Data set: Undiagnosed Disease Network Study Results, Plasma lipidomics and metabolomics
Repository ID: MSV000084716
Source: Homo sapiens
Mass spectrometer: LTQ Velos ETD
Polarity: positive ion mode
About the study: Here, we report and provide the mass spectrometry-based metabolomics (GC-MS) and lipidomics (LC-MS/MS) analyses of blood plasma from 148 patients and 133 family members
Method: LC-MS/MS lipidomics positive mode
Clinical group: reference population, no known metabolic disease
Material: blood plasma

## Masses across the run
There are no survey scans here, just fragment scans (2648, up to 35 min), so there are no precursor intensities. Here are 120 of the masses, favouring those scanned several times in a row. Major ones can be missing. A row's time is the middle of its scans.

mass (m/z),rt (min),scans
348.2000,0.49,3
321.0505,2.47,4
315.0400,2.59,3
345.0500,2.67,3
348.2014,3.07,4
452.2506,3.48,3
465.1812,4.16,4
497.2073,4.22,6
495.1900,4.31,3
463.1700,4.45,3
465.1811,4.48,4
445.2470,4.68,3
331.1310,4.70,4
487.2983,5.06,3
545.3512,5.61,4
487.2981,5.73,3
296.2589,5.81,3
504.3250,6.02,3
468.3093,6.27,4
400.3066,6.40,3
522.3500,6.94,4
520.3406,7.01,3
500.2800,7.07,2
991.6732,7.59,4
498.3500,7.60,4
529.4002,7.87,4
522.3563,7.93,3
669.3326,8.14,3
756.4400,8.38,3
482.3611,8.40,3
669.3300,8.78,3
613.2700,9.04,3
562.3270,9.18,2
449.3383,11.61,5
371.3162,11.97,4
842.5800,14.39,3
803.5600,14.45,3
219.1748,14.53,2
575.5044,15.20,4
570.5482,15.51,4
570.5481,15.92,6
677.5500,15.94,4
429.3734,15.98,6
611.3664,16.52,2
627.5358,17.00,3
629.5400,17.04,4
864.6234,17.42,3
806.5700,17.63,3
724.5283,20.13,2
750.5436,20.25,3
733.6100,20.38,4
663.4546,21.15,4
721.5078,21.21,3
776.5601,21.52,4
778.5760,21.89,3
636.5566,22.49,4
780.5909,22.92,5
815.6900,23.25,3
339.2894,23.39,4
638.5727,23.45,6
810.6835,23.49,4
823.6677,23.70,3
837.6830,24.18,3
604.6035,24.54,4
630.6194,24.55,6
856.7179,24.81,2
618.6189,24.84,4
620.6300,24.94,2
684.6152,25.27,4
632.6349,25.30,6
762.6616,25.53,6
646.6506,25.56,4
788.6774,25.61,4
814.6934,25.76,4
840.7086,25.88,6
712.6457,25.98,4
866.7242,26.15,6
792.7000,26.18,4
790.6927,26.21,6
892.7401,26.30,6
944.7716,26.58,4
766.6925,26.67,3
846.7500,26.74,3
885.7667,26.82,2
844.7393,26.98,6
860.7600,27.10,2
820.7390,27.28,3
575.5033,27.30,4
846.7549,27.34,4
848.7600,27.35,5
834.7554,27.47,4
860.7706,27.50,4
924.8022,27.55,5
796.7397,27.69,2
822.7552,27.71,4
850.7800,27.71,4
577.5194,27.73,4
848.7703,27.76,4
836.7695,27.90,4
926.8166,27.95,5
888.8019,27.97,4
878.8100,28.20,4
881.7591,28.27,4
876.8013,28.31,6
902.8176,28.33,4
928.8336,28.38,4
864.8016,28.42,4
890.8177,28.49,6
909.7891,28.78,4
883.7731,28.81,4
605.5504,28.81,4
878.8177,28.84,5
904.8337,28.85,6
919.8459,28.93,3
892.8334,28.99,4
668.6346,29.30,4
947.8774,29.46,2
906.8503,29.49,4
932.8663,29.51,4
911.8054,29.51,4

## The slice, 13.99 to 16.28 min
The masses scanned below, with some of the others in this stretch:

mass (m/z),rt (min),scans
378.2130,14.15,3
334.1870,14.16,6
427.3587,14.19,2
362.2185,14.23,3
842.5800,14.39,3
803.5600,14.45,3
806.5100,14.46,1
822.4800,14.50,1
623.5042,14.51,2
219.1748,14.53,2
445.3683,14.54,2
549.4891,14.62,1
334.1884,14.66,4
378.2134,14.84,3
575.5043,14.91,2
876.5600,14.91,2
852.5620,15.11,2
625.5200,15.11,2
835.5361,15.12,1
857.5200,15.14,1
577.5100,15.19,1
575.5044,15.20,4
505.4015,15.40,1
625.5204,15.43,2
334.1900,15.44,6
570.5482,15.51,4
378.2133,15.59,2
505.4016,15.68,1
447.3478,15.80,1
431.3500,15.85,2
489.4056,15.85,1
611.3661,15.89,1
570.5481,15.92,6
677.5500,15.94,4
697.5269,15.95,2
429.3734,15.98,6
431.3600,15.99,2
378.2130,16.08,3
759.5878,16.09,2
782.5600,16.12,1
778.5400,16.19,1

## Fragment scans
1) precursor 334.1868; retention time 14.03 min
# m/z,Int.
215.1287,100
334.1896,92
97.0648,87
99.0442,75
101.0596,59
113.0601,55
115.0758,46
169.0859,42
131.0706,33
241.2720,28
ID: Best ion formula, uncertain: C15H28NO7+. This scan alone may not settle the call.
Assigned peaks:
- m/z 97.0648 C6H9O+
- m/z 99.0442 C5H7O2+
- m/z 101.0596 C5H9O2+
- m/z 113.0601 C6H9O2+
- m/z 115.0758 C6H11O2+
- m/z 131.0706 C6H11O3+
- m/z 169.0859 C9H13O3+
- m/z 215.1287 C11H19O4+
- m/z 334.1896 C15H28NO7+ (precursor)

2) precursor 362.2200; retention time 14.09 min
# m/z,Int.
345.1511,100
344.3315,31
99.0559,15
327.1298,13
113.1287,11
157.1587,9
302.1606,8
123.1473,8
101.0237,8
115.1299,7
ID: By mass alone: 101.0237 C4H5O3+, 99.0559 C4H7N2O+.

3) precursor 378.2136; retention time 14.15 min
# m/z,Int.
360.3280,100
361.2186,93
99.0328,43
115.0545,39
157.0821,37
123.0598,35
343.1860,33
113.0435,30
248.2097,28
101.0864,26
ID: By mass alone: 115.0545 C9H7+.

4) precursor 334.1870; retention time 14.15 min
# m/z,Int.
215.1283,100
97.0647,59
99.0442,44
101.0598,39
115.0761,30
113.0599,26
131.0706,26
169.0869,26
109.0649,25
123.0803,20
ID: Best ion formula, uncertain: C15H28NO7+. This spectrum alone may not be enough to confirm it.
Assigned peaks:
- m/z 97.0647 C6H9O+
- m/z 99.0442 C5H7O2+
- m/z 101.0598 C5H9O2+
- m/z 109.0649 C7H9O+
- m/z 113.0599 C6H9O2+
- m/z 115.0761 C6H11O2+
- m/z 123.0803 C8H11O+
- m/z 131.0706 C6H11O3+
- m/z 169.0869 C9H13O3+
- m/z 215.1283 C11H19O4+

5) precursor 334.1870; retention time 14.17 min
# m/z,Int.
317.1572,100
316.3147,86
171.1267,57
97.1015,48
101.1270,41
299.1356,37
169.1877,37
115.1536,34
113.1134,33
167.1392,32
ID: By mass alone: 97.1015 C7H13+.

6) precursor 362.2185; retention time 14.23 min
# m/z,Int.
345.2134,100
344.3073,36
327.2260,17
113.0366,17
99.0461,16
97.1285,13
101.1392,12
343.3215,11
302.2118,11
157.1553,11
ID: Best ion formula, uncertain: C17H32NO7+. This scan alone may not settle the call.

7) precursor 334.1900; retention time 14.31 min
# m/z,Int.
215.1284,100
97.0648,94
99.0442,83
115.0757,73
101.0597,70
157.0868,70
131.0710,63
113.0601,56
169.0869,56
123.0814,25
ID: By mass alone: 169.0869 C9H13O3+, 157.0868 C8H13O3+, 131.0710 C6H11O3+, 123.0814 C8H11O+, 115.0757 C6H11O2+, 113.0601 C6H9O2+, 101.0597 C5H9O2+, 99.0442 C5H7O2+, 97.0648 C6H9O+.

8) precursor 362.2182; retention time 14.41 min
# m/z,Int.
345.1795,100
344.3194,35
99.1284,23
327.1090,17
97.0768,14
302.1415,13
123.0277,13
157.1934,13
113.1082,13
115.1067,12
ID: Ion formula C17H32NO7+; adduct and structure open. This scan alone may not settle the call.

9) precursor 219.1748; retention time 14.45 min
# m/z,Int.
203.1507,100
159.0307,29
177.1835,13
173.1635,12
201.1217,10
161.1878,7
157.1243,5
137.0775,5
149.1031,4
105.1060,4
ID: Best ion formula, uncertain: C15H23O+. This scan alone may not settle the call. Much of the strong signal is not assigned to this ion.

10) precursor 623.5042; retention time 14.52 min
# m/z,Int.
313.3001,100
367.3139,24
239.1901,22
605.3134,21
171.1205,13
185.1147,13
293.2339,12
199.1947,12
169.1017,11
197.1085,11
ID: Ion formula C41H67O4+; adduct and structure open. This scan alone may not settle the call. Much of the strong signal is not assigned to this ion.

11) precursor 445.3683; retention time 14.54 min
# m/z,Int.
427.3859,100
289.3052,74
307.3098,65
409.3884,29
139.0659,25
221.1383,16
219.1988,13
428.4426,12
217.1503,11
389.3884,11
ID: Best ion formula, uncertain: C29H49O3+. This scan alone may not settle the call. Much of the strong signal is not assigned to this ion.

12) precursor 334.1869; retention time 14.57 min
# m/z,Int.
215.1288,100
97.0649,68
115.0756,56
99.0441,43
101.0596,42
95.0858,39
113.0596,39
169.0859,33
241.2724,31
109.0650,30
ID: Best ion formula, uncertain: C15H28NO7+. This spectrum alone may not be enough to confirm it.
Assigned peaks:
- m/z 95.0858 C7H11+
- m/z 97.0649 C6H9O+
- m/z 99.0441 C5H7O2+
- m/z 101.0596 C5H9O2+
- m/z 109.0650 C7H9O+
- m/z 113.0596 C6H9O2+
- m/z 115.0756 C6H11O2+
- m/z 169.0859 C9H13O3+
- m/z 215.1288 C11H19O4+

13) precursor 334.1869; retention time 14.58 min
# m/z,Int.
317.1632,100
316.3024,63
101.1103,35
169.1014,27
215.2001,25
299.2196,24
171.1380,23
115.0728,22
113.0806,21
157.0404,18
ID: Not annotated.

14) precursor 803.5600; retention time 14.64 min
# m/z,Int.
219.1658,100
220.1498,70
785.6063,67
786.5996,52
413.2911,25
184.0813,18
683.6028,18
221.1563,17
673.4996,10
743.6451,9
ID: Best ion formula, uncertain: C48H73N4O6+. The selected precursor is its M+2 isotope peak.

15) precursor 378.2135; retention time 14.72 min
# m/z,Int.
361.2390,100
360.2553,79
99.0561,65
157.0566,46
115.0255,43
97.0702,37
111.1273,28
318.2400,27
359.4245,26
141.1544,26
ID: By mass alone: 99.0561 C4H7N2O+.

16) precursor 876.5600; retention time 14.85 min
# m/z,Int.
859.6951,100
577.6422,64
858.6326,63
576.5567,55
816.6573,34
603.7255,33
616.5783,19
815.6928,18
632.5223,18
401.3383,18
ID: Best ion formula, uncertain: C45H83NO13P+.

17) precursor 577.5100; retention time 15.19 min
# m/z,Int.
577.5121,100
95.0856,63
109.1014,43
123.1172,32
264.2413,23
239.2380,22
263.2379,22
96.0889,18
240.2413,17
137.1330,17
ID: Tentative formulas, best first: C39H65N2O+ 0.15. By mass alone: 137.1330 C10H17+, 123.1172 C9H15+, 109.1014 C8H13+, 95.0856 C7H11+.

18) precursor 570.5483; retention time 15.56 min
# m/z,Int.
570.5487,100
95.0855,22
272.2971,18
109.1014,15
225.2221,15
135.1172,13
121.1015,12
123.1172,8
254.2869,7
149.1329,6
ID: By mass alone: 149.1329 C11H17+, 135.1172 C10H15+, 123.1172 C9H15+, 121.1015 C9H13+, 109.1014 C8H13+, 95.0855 C7H11+.

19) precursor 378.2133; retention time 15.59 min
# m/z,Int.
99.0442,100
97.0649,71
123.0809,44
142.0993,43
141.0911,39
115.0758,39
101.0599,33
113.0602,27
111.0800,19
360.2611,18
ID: Tentative formulas, best first: C17H32NO8+ 0.70; C18H36NO3S2+ 0.17. The first would be C17H28O8 as [M+NH4]+. Under C17H32NO8+: assigned ions: 141.0911 C8H13O2+, 123.0809 C8H11O+, 115.0758 C6H11O2+, 113.0602 C6H9O2+, 111.0800 C7H11O+, 101.0599 C5H9O2+, 99.0442 C5H7O2+, 97.0649 C6H9O+.

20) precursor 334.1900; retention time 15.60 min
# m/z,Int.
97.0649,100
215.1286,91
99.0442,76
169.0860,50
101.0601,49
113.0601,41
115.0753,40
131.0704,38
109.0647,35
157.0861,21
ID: By mass alone: 157.0861 C8H13O3+, 131.0704 C6H11O3+, 113.0601 C6H9O2+, 101.0601 C5H9O2+, 99.0442 C5H7O2+, 97.0649 C6H9O+.

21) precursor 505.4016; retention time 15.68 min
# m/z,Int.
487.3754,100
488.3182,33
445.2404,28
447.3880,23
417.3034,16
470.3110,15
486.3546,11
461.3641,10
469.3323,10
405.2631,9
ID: Best ion formula, uncertain: C30H53N2O4+. This scan alone may not settle the call.

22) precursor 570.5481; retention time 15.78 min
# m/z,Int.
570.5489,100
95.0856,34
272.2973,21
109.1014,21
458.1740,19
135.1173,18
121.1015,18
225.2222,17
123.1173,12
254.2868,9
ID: By mass alone: 135.1173 C10H15+, 123.1173 C9H15+, 121.1015 C9H13+, 109.1014 C8H13+, 95.0856 C7H11+.

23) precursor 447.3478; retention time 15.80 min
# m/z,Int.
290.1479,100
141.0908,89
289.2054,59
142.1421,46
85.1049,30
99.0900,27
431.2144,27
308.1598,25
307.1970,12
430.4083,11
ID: Best ion formula, uncertain: C28H47O4+. Much of the strong signal is not assigned to this ion.

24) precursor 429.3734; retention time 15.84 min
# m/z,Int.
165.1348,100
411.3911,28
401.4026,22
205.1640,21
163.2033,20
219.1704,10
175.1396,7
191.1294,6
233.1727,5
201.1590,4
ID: Ion formula C29H49O2+; adduct and structure open. This scan alone may not settle the call. Much of the strong signal is not assigned to this ion.

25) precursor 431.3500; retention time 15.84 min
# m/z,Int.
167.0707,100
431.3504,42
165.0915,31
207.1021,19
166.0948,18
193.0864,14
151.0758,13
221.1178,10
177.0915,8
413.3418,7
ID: Tentative formulas, best first: C23H47N2O5+ 0.78; C26H48NaO3+ 0.11. The first would be C23H46N2O5 as [M+H]+. Under C23H47N2O5+: peaks explained: 221.1178 C13H17O3+, 207.1021 C12H15O3+, 193.0864 C11H13O3+, 177.0915 C11H13O2+, 167.0707 C9H11O3+, 165.0915 C10H13O2+, 151.0758 C9H11O2+.

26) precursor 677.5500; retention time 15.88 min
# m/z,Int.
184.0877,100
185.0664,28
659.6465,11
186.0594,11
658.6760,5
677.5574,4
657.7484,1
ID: Likely inorganic or metal-containing ion. This scan alone may not settle the call.

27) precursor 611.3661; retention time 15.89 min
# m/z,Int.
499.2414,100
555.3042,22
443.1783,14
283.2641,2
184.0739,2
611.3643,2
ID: Best ion formula, uncertain: C40H52O3P+. Likely class: Benzene and substituted derivatives.
Ranked candidates for C40H51O3P [M+H]+:
- 10% CC(C)(C)c1ccc(OP(Oc2ccc(-c3ccccc3)cc2)Oc2ccc(C(C)(C)C)cc2C(C)(C)C)c(C(C)(C)C)c1 (in silico)
- 90% not listed
Assigned peaks:
- m/z 443.1783 C28H28O3P+
- m/z 499.2414 C32H36O3P+
- m/z 555.3042 C36H44O3P+ (C4H8 lost)
- m/z 611.3643 C40H52O3P+ (precursor)

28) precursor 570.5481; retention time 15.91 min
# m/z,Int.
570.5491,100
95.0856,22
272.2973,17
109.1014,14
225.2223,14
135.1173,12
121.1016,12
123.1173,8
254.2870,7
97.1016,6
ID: By mass alone: 135.1173 C10H15+, 123.1173 C9H15+, 121.1016 C9H13+, 109.1014 C8H13+, 97.1016 C7H13+, 95.0856 C7H11+.

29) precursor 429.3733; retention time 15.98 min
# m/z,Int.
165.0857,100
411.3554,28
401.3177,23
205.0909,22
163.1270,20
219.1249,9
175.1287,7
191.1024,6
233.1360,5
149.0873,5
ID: Ion formula C29H49O2+; adduct and structure open. This scan alone may not settle the call. Much of the strong signal is not assigned to this ion.

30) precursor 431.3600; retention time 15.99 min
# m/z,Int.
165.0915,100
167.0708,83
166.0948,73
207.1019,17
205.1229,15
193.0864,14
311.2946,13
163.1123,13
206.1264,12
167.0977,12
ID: By mass alone: 163.1123 C11H15O+.

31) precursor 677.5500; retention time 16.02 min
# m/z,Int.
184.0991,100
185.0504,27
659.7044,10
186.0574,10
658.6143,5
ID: Best ion formula, uncertain: C37H76N2O6P+. The selected precursor is its M+2 isotope peak.

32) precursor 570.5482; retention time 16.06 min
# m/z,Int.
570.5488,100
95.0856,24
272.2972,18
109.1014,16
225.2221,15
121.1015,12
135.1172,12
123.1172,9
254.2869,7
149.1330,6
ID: By mass alone: 149.1330 C11H17+, 135.1172 C10H15+, 123.1172 C9H15+, 121.1015 C9H13+, 109.1014 C8H13+, 95.0856 C7H11+.

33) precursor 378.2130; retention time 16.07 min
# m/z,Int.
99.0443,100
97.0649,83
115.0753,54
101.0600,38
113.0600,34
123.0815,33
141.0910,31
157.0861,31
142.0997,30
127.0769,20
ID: Best ion formula, uncertain: C17H32NO8+. This scan alone may not settle the call.
Assigned peaks:
- m/z 97.0649 C6H9O+
- m/z 99.0443 C5H7O2+
- m/z 101.0600 C5H9O2+
- m/z 113.0600 C6H9O2+
- m/z 115.0753 C6H11O2+
- m/z 123.0815 C8H11O+
- m/z 141.0910 C8H13O2+
- m/z 157.0861 C8H13O3+

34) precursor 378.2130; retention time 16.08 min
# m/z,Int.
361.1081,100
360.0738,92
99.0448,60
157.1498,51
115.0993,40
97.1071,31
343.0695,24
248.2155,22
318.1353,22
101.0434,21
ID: Best ion formula, uncertain: C17H32NO8+. This scan alone may not settle the call.

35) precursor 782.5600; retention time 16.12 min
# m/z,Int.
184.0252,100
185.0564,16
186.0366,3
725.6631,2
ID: Tentatively the lipid PC 36:5 (C44H79NO8P, [M]+). The selected precursor is its M+2 isotope peak.

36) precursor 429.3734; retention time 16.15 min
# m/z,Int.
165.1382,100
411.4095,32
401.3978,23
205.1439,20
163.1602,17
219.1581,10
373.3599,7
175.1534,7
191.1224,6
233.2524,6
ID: Best ion formula, uncertain: C29H49O2+. This scan alone may not settle the call. Much of the strong signal is not assigned to this ion.

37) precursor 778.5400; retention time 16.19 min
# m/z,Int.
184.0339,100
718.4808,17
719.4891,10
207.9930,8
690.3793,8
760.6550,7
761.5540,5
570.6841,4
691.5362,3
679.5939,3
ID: Best ion formula, uncertain: C44H77NO8P+. This scan alone may not settle the call.

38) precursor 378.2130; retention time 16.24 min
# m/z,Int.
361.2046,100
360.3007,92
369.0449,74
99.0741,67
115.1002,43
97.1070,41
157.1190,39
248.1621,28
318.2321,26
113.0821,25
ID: Best ion formula, uncertain: C17H32NO8+. This scan alone may not settle the call. Much of the strong signal is not assigned to this ion.

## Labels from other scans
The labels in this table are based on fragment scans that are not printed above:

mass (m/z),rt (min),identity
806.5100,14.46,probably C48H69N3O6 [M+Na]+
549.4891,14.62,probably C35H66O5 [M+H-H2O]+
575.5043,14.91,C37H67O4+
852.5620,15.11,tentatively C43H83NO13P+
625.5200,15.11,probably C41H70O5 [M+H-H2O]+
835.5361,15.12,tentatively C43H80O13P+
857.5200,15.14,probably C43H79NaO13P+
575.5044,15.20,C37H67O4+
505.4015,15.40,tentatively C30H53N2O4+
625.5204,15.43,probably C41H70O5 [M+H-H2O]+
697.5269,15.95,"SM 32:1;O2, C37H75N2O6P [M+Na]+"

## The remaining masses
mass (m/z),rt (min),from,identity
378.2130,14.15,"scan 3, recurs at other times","unassigned (perhaps background, or a peak's tail)"
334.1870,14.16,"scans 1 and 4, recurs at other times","tentatively C15H28NO7+ (perhaps background, or a peak's tail)"
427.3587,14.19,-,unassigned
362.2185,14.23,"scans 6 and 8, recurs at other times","tentatively C17H32NO7+ (perhaps background, or a peak's tail)"
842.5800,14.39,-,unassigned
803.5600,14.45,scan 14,perhaps an isotope peak of C48H73N4O6+
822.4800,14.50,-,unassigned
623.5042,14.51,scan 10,probably C41H67O4+ (the spectrum may be mixed)
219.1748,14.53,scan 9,tentatively C15H23O+ (the spectrum may be mixed)
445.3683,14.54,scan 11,tentatively C29H49O3+ (the spectrum may be mixed)
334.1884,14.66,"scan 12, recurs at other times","tentatively C15H28NO7+ (perhaps background, or a peak's tail)"
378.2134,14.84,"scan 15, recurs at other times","unassigned (perhaps background, or a peak's tail)"
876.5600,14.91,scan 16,tentatively C45H83NO13P+
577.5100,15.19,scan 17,unassigned
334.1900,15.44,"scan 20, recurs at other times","unassigned (perhaps background, or a peak's tail)"
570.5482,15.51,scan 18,unassigned
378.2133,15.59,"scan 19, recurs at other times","unassigned (perhaps background, or a peak's tail)"
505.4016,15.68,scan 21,tentatively C30H53N2O4+
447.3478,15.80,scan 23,tentatively C28H47O4+ (the spectrum may be mixed)
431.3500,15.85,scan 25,unassigned
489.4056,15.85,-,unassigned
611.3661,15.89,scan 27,tentatively C40H52O3P+
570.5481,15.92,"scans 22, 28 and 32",unassigned
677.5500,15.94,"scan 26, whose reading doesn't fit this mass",unassigned
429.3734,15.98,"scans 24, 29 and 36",probably C29H49O2+ (the spectrum may be mixed)
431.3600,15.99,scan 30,unassigned
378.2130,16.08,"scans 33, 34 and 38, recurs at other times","tentatively C17H32NO8+ (perhaps background, or a peak's tail)"
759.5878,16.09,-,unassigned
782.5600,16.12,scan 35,perhaps an isotope peak of C44H79NO8P+
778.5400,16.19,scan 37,tentatively C44H77NO8P+